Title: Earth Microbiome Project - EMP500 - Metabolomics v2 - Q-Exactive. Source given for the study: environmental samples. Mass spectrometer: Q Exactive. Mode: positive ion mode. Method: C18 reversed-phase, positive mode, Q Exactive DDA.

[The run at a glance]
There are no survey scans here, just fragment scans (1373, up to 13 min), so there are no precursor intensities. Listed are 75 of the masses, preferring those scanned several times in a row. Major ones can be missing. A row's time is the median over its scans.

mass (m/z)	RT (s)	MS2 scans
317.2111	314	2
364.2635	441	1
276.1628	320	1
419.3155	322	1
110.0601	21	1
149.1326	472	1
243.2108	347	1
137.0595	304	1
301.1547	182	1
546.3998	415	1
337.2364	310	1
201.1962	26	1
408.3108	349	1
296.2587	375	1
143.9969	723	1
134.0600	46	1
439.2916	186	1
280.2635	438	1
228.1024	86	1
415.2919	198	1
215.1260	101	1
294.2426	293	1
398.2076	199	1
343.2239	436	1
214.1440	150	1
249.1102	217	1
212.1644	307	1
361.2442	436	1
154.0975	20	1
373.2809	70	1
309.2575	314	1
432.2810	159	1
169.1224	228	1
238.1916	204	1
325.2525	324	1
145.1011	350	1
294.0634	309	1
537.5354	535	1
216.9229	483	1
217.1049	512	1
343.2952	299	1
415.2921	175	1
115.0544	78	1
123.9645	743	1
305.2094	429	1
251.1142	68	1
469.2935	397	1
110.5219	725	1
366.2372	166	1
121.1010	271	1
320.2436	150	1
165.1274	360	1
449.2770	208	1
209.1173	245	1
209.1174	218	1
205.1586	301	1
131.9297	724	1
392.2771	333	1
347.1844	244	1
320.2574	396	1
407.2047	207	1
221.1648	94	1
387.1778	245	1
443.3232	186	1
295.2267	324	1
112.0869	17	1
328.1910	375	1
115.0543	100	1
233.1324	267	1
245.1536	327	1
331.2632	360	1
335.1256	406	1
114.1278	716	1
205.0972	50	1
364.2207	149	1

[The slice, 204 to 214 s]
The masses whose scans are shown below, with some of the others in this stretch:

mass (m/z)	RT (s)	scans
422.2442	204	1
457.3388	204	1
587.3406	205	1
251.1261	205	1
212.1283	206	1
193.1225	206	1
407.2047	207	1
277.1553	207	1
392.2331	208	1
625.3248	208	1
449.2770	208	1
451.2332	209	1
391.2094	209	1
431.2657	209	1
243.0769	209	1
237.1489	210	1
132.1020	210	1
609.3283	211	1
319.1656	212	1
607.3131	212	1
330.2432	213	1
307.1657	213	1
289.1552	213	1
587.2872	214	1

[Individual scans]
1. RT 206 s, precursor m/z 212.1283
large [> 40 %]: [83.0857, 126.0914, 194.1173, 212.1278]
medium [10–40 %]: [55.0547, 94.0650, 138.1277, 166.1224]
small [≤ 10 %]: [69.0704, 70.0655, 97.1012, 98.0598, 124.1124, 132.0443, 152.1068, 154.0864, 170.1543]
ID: The ion is C11H18NO3+. Estimated probability 1.00.
Peak assignments:
55.0547 C4H7+
69.0704 C5H9+
70.0655 C4H8N+
83.0857 C6H11+
94.0650 C6H8N+
97.1012 C7H13+
98.0598 C5H8NO+
124.1124 C8H14N+
126.0914 C7H12NO+
132.0443 C8H6NO+
138.1277 C9H16N+
152.1068 C9H14NO+
154.0864 C8H12NO2+
166.1224 C10H16NO+
194.1173 C11H16NO2+
212.1278 C11H18NO3+ (precursor)

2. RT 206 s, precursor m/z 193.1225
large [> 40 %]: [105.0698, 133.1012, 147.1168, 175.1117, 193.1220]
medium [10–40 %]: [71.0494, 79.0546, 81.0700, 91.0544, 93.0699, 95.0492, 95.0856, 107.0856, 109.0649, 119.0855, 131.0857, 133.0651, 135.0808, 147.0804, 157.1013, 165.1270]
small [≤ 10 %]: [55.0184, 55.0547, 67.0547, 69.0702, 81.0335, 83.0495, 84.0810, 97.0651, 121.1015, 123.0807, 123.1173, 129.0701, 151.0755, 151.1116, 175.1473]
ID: Likely Jasmonic acid, CCC=CCC1C(=O)CCC1CC(=O)O or a close isomer (C12H18O3, [M+H-H2O]+). Estimated probability 0.79.
Peak assignments:
55.0184 C3H3O+
55.0547 C4H7+
67.0547 C5H7+
69.0702 C5H9+
71.0494 C4H7O+
79.0546 C6H7+
81.0335 C5H5O+
81.0700 C6H9+
83.0495 C5H7O+
91.0544 C7H7+
93.0699 C7H9+
95.0492 C6H7O+
95.0856 C7H11+
97.0651 C6H9O+
105.0698 C8H9+
107.0856 C8H11+
109.0649 C7H9O+
119.0855 C9H11+
121.1015 C9H13+
123.0807 C8H11O+
123.1173 C9H15+
129.0701 C10H9+
131.0857 C10H11+
133.0651 C9H9O+
133.1012 C10H13+
135.0808 C9H11O+
147.0804 C10H11O+
147.1168 C11H15+
151.0755 C9H11O2+
151.1116 C10H15O+
157.1013 C12H13+
165.1270 C11H17O+
175.1117 C12H15O+
193.1220 C12H17O2+ (precursor)
Chance of each structure for C12H18O3 [M+H-H2O]+:
Jasmonic acid, CCC=CCC1C(=O)CCC1CC(=O)O (0.23)
not listed (0.77)

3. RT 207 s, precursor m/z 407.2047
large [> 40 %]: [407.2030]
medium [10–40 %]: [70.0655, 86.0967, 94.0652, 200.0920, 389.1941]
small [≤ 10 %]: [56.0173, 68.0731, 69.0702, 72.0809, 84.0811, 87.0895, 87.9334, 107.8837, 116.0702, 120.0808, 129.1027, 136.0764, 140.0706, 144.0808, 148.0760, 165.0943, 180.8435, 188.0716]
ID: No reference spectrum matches. Formula: undetermined. Precursor loses H2O to 389.1941. Small ions: 144.0808 C10H10N+, 140.0706 C7H10NO2+, 129.1027 C6H13N2O+, 120.0808 C8H10N+, 116.0702 C5H10NO2+, 94.0652 C6H8N+, 86.0967 C5H12N+, 84.0811 C5H10N+, 72.0809 C4H10N+, 70.0655 C4H8N+, 69.0702 C5H9+. Often a marker: 120.0808 (phenylalanine immonium), 86.0967 (leucine or isoleucine immonium), 70.0655 (proline immonium); isomers are possible.

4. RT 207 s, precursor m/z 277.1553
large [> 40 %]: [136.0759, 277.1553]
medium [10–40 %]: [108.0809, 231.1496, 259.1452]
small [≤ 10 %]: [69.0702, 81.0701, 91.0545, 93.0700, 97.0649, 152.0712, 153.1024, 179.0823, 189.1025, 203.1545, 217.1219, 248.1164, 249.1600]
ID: C15H21N2O3+; most likely C15H20N2O3 as [M+H]+. No structure assigned. Estimated probability 0.79.
Peak assignments:
69.0702 C5H9+
81.0701 C6H9+
91.0545 C7H7+
93.0700 C7H9+
97.0649 C6H9O+
108.0809 C7H10N+
136.0759 C8H10NO+
152.0712 C8H10NO2+
153.1024 C8H13N2O+
179.0823 C9H11N2O2+
189.1025 C11H13N2O+
203.1545 C13H19N2+
217.1219 C14H17O2+
231.1496 C14H19N2O+
249.1600 C14H21N2O2+
259.1452 C15H19N2O2+
277.1553 C15H21N2O3+ (precursor)

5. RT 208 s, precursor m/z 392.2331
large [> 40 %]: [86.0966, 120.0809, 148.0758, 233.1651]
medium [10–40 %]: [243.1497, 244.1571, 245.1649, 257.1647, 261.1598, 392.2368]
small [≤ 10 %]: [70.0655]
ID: Tentative composition C24H30N3O2+. Estimated probability 0.54.
Peak assignments:
70.0655 C4H8N+
86.0966 C5H12N+
120.0809 C8H10N+
148.0758 C9H10NO+
233.1651 C14H21N2O+
243.1497 C15H19N2O+
244.1571 C15H20N2O+•
245.1649 C15H21N2O+
257.1647 C16H21N2O+
261.1598 C15H21N2O2+
392.2368 C24H30N3O2+ (precursor)

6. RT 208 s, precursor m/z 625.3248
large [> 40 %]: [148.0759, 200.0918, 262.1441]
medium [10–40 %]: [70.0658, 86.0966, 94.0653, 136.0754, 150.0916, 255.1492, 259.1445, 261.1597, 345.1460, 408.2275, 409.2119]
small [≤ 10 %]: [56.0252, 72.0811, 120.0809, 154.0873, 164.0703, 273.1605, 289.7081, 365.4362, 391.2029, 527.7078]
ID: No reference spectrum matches. Formula: undetermined. Small ions: 150.0916 C9H12NO+, 136.0754 C8H10NO+, 120.0809 C8H10N+, 94.0653 C6H8N+, 86.0966 C5H12N+, 72.0811 C4H10N+. Often a marker: 86.0966 (leucine or isoleucine immonium); isomers are possible.

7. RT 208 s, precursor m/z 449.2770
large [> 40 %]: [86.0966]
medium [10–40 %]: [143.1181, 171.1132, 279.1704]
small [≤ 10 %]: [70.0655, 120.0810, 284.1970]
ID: C23H37N4O5+; most likely C23H36N4O5 as [M+H]+. No structure assigned. Estimated probability 0.99. Class: Polypeptides.
Peak assignments:
70.0655 C4H8N+
86.0966 C5H12N+
120.0810 C8H10N+
143.1181 C7H15N2O+
171.1132 C8H15N2O2+
279.1704 C15H23N2O3+
284.1970 C14H26N3O3+

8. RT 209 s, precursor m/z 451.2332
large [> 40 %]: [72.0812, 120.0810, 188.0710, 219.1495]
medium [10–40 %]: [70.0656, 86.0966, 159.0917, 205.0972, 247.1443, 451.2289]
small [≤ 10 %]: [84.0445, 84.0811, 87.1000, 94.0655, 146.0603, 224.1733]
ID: [M+H]+ of C25H30N4O4; a weak lead is CC(C)C(N)C(=O)NC(Cc1ccccc1)C(=O)NC(Cc1c[nH]c2ccccc12)C(=O)O or something close to it. Estimated probability 0.63.
Peak assignments:
70.0656 C4H8N+
72.0812 C4H10N+
84.0445 C4H6NO+
84.0811 C5H10N+
86.0966 C5H12N+
94.0655 C6H8N+
120.0810 C8H10N+
146.0603 C9H8NO+
159.0917 C10H11N2+
188.0710 C11H10NO2+
205.0972 C11H13N2O2+
219.1495 C13H19N2O+
247.1443 C14H19N2O2+
451.2289 C25H31N4O4+ (precursor)

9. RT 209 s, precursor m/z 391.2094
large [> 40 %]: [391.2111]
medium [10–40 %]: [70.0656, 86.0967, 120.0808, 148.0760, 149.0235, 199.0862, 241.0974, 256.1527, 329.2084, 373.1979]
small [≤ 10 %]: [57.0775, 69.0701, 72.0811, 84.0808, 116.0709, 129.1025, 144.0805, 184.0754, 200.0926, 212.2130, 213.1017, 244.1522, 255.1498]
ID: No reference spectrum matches. Ranked ion formulas (unconfirmed): C18H27N6O4+, score 0.71. Top candidate: [M+H]+ of C18H26N6O4. Under C18H27N6O4+: assigned ions: 373.1979 C18H25N6O3+, 329.2084 C17H25N6O+, 255.1498 C16H19N2O+, 241.0974 C14H13N2O2+, 213.1017 C13H13N2O+, 199.0862 C12H11N2O+, 184.0754 C12H10NO+, 149.0235 C8H5O3+, 148.0760 C9H10NO+, 144.0805 C10H10N+, 129.1025 C6H13N2O+, 120.0808 C8H10N+, 116.0709 C5H10NO2+, 86.0967 C5H12N+, 84.0808 C5H10N+, 72.0811 C4H10N+, 70.0656 C4H8N+, 69.0701 C5H9+. Precursor loses H2O to 373.1979.

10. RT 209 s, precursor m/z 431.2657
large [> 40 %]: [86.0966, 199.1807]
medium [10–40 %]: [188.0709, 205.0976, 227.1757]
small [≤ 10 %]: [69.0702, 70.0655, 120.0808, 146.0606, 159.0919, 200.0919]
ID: C23H35N4O4+; most likely C23H34N4O4 as [M+H]+. No structure assigned. Estimated probability 0.99. Class: Polypeptides.
Peak assignments:
69.0702 C5H9+
70.0655 C4H8N+
86.0966 C5H12N+
120.0808 C8H10N+
146.0606 C9H8NO+
159.0919 C10H11N2+
188.0709 C11H10NO2+
199.1807 C11H23N2O+
200.0919 C9H14NO4+
205.0976 C11H13N2O2+
227.1757 C12H23N2O2+
Chance of each structure for C23H34N4O4 [M+H]+:
CC(C)CC(N)C(=O)NC(CC(C)C)C(=O)NC(Cc1c[nH]c2ccccc12)C(=O)O (0.17)
CCC(C)C(N)C(=O)NC(CC(C)C)C(=O)NC(Cc1c[nH]c2ccccc12)C(=O)O (0.12)
CCC(C)C(NC(=O)C(N)CC(C)C)C(=O)NC(Cc1c[nH]c2ccccc12)C(=O)O (0.10)
CCC(C)C(N)C(=O)NC(C(=O)NC(Cc1c[nH]c2ccccc12)C(=O)O)C(C)CC (0.08)
not listed (0.53)

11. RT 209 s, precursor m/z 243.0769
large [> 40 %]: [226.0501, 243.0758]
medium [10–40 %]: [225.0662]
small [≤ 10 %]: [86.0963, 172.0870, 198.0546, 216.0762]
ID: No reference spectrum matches. Ranked ion formulas (unconfirmed): C13H11N2O3+, score 0.96. Top candidate: [M+H]+ of C13H10N2O3. Under C13H11N2O3+: assigned product ions: 226.0501 C13H8NO3+, 225.0662 C13H9N2O2+, 198.0546 C12H8NO2+. Precursor loses NH3 to 226.0501, H2O to 225.0662, CH3NO to 198.0546.

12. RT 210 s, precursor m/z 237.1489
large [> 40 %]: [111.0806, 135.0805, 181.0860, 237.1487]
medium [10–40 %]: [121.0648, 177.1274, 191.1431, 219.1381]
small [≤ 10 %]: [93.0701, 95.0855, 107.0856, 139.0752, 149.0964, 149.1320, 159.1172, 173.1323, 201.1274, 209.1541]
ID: The ion is C14H21O3+. Estimated probability 0.99.
Peak assignments:
93.0701 C7H9+
95.0855 C7H11+
107.0856 C8H11+
111.0806 C7H11O+
121.0648 C8H9O+
135.0805 C9H11O+
139.0752 C8H11O2+
149.0964 C10H13O+
149.1320 C11H17+
159.1172 C12H15+
173.1323 C13H17+
177.1274 C12H17O+
181.0860 C10H13O3+
191.1431 C13H19O+
201.1274 C14H17O+
209.1541 C13H21O2+
219.1381 C14H19O2+
237.1487 C14H21O3+ (precursor)

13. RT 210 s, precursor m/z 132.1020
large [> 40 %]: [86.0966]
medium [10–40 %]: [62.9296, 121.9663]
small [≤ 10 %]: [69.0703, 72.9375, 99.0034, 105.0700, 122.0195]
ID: C6H14NO2+; most likely C6H13NO2 as [M+H]+. No structure assigned. Estimated probability 0.95. Class: Carboxylic acids and derivatives.
Peak assignments:
69.0703 C5H9+
86.0966 C5H12N+
Chance of each structure for C6H13NO2 [M+H]+:
Leucine, CC(C)CC(N)C(=O)O (0.27)
Isoleucine, CCC(C)C(N)C(=O)O (0.10)
not listed (0.63)

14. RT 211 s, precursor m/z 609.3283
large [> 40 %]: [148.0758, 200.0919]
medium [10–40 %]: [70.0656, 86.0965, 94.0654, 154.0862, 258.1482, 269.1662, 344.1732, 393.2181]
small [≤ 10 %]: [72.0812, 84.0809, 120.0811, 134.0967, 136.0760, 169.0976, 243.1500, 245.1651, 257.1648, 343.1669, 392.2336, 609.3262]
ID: Tentative composition C33H45N4O7+. Estimated probability 0.78. Class: Tetrapyrroles and derivatives. A better scan would help confirm this.
Peak assignments:
70.0656 C4H8N+
72.0812 C4H10N+
84.0809 C5H10N+
86.0965 C5H12N+
94.0654 C6H8N+
120.0811 C8H10N+
134.0967 C9H12N+
136.0760 C8H10NO+
148.0758 C9H10NO+
154.0862 C8H12NO2+
169.0976 C8H13N2O2+
200.0919 C9H14NO4+
243.1500 C15H19N2O+
245.1651 C15H21N2O+
257.1648 C16H21N2O+
258.1482 C16H20NO2+
344.1732 C19H24N2O4+•
392.2336 C24H30N3O2+
393.2181 C24H29N2O3+
609.3262 C33H45N4O7+ (precursor)

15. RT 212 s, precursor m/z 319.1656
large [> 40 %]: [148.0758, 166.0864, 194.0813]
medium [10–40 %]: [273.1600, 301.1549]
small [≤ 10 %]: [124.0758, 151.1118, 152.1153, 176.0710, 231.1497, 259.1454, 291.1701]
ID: C17H23N2O4+; most likely C17H22N2O4 as [M+H]+. No structure assigned. Estimated probability 0.94.
Peak assignments:
124.0758 C7H10NO+
148.0758 C9H10NO+
151.1118 C10H15O+
166.0864 C9H12NO2+
176.0710 C10H10NO2+
194.0813 C10H12NO3+
231.1497 C14H19N2O+
273.1600 C16H21N2O2+
291.1701 C16H23N2O3+
301.1549 C17H21N2O3+

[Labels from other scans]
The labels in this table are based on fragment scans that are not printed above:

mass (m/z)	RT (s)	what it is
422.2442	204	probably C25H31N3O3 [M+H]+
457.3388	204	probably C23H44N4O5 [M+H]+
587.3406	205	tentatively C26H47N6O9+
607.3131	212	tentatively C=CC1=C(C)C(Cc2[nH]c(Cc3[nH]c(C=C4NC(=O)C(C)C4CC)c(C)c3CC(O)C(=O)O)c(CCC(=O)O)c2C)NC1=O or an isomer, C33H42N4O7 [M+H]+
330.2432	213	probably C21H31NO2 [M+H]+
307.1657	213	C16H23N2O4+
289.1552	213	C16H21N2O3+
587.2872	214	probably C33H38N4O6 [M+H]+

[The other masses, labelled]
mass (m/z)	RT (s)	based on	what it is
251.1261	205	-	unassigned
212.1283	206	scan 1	C11H18NO3+
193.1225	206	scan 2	likely Jasmonic acid or an isomer, C12H18O3 [M+H-H2O]+
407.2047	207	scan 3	unassigned
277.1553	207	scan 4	probably C15H20N2O3 [M+H]+
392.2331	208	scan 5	tentatively C24H30N3O2+
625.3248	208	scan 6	unassigned
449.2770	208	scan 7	probably C23H36N4O5 [M+H]+
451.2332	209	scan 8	tentatively CC(C)C(N)C(=O)NC(Cc1ccccc1)C(=O)NC(Cc1c[nH]c2ccccc12)C(=O)O or an isomer, C25H30N4O4 [M+H]+
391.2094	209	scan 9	unassigned
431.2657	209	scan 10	probably C23H34N4O4 [M+H]+
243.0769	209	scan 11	unassigned
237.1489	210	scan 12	C14H21O3+
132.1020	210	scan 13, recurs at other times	probably C6H13NO2 [M+H]+ (perhaps background, or a peak's tail)
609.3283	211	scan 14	tentatively C33H45N4O7+
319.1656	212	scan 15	probably C17H22N2O4 [M+H]+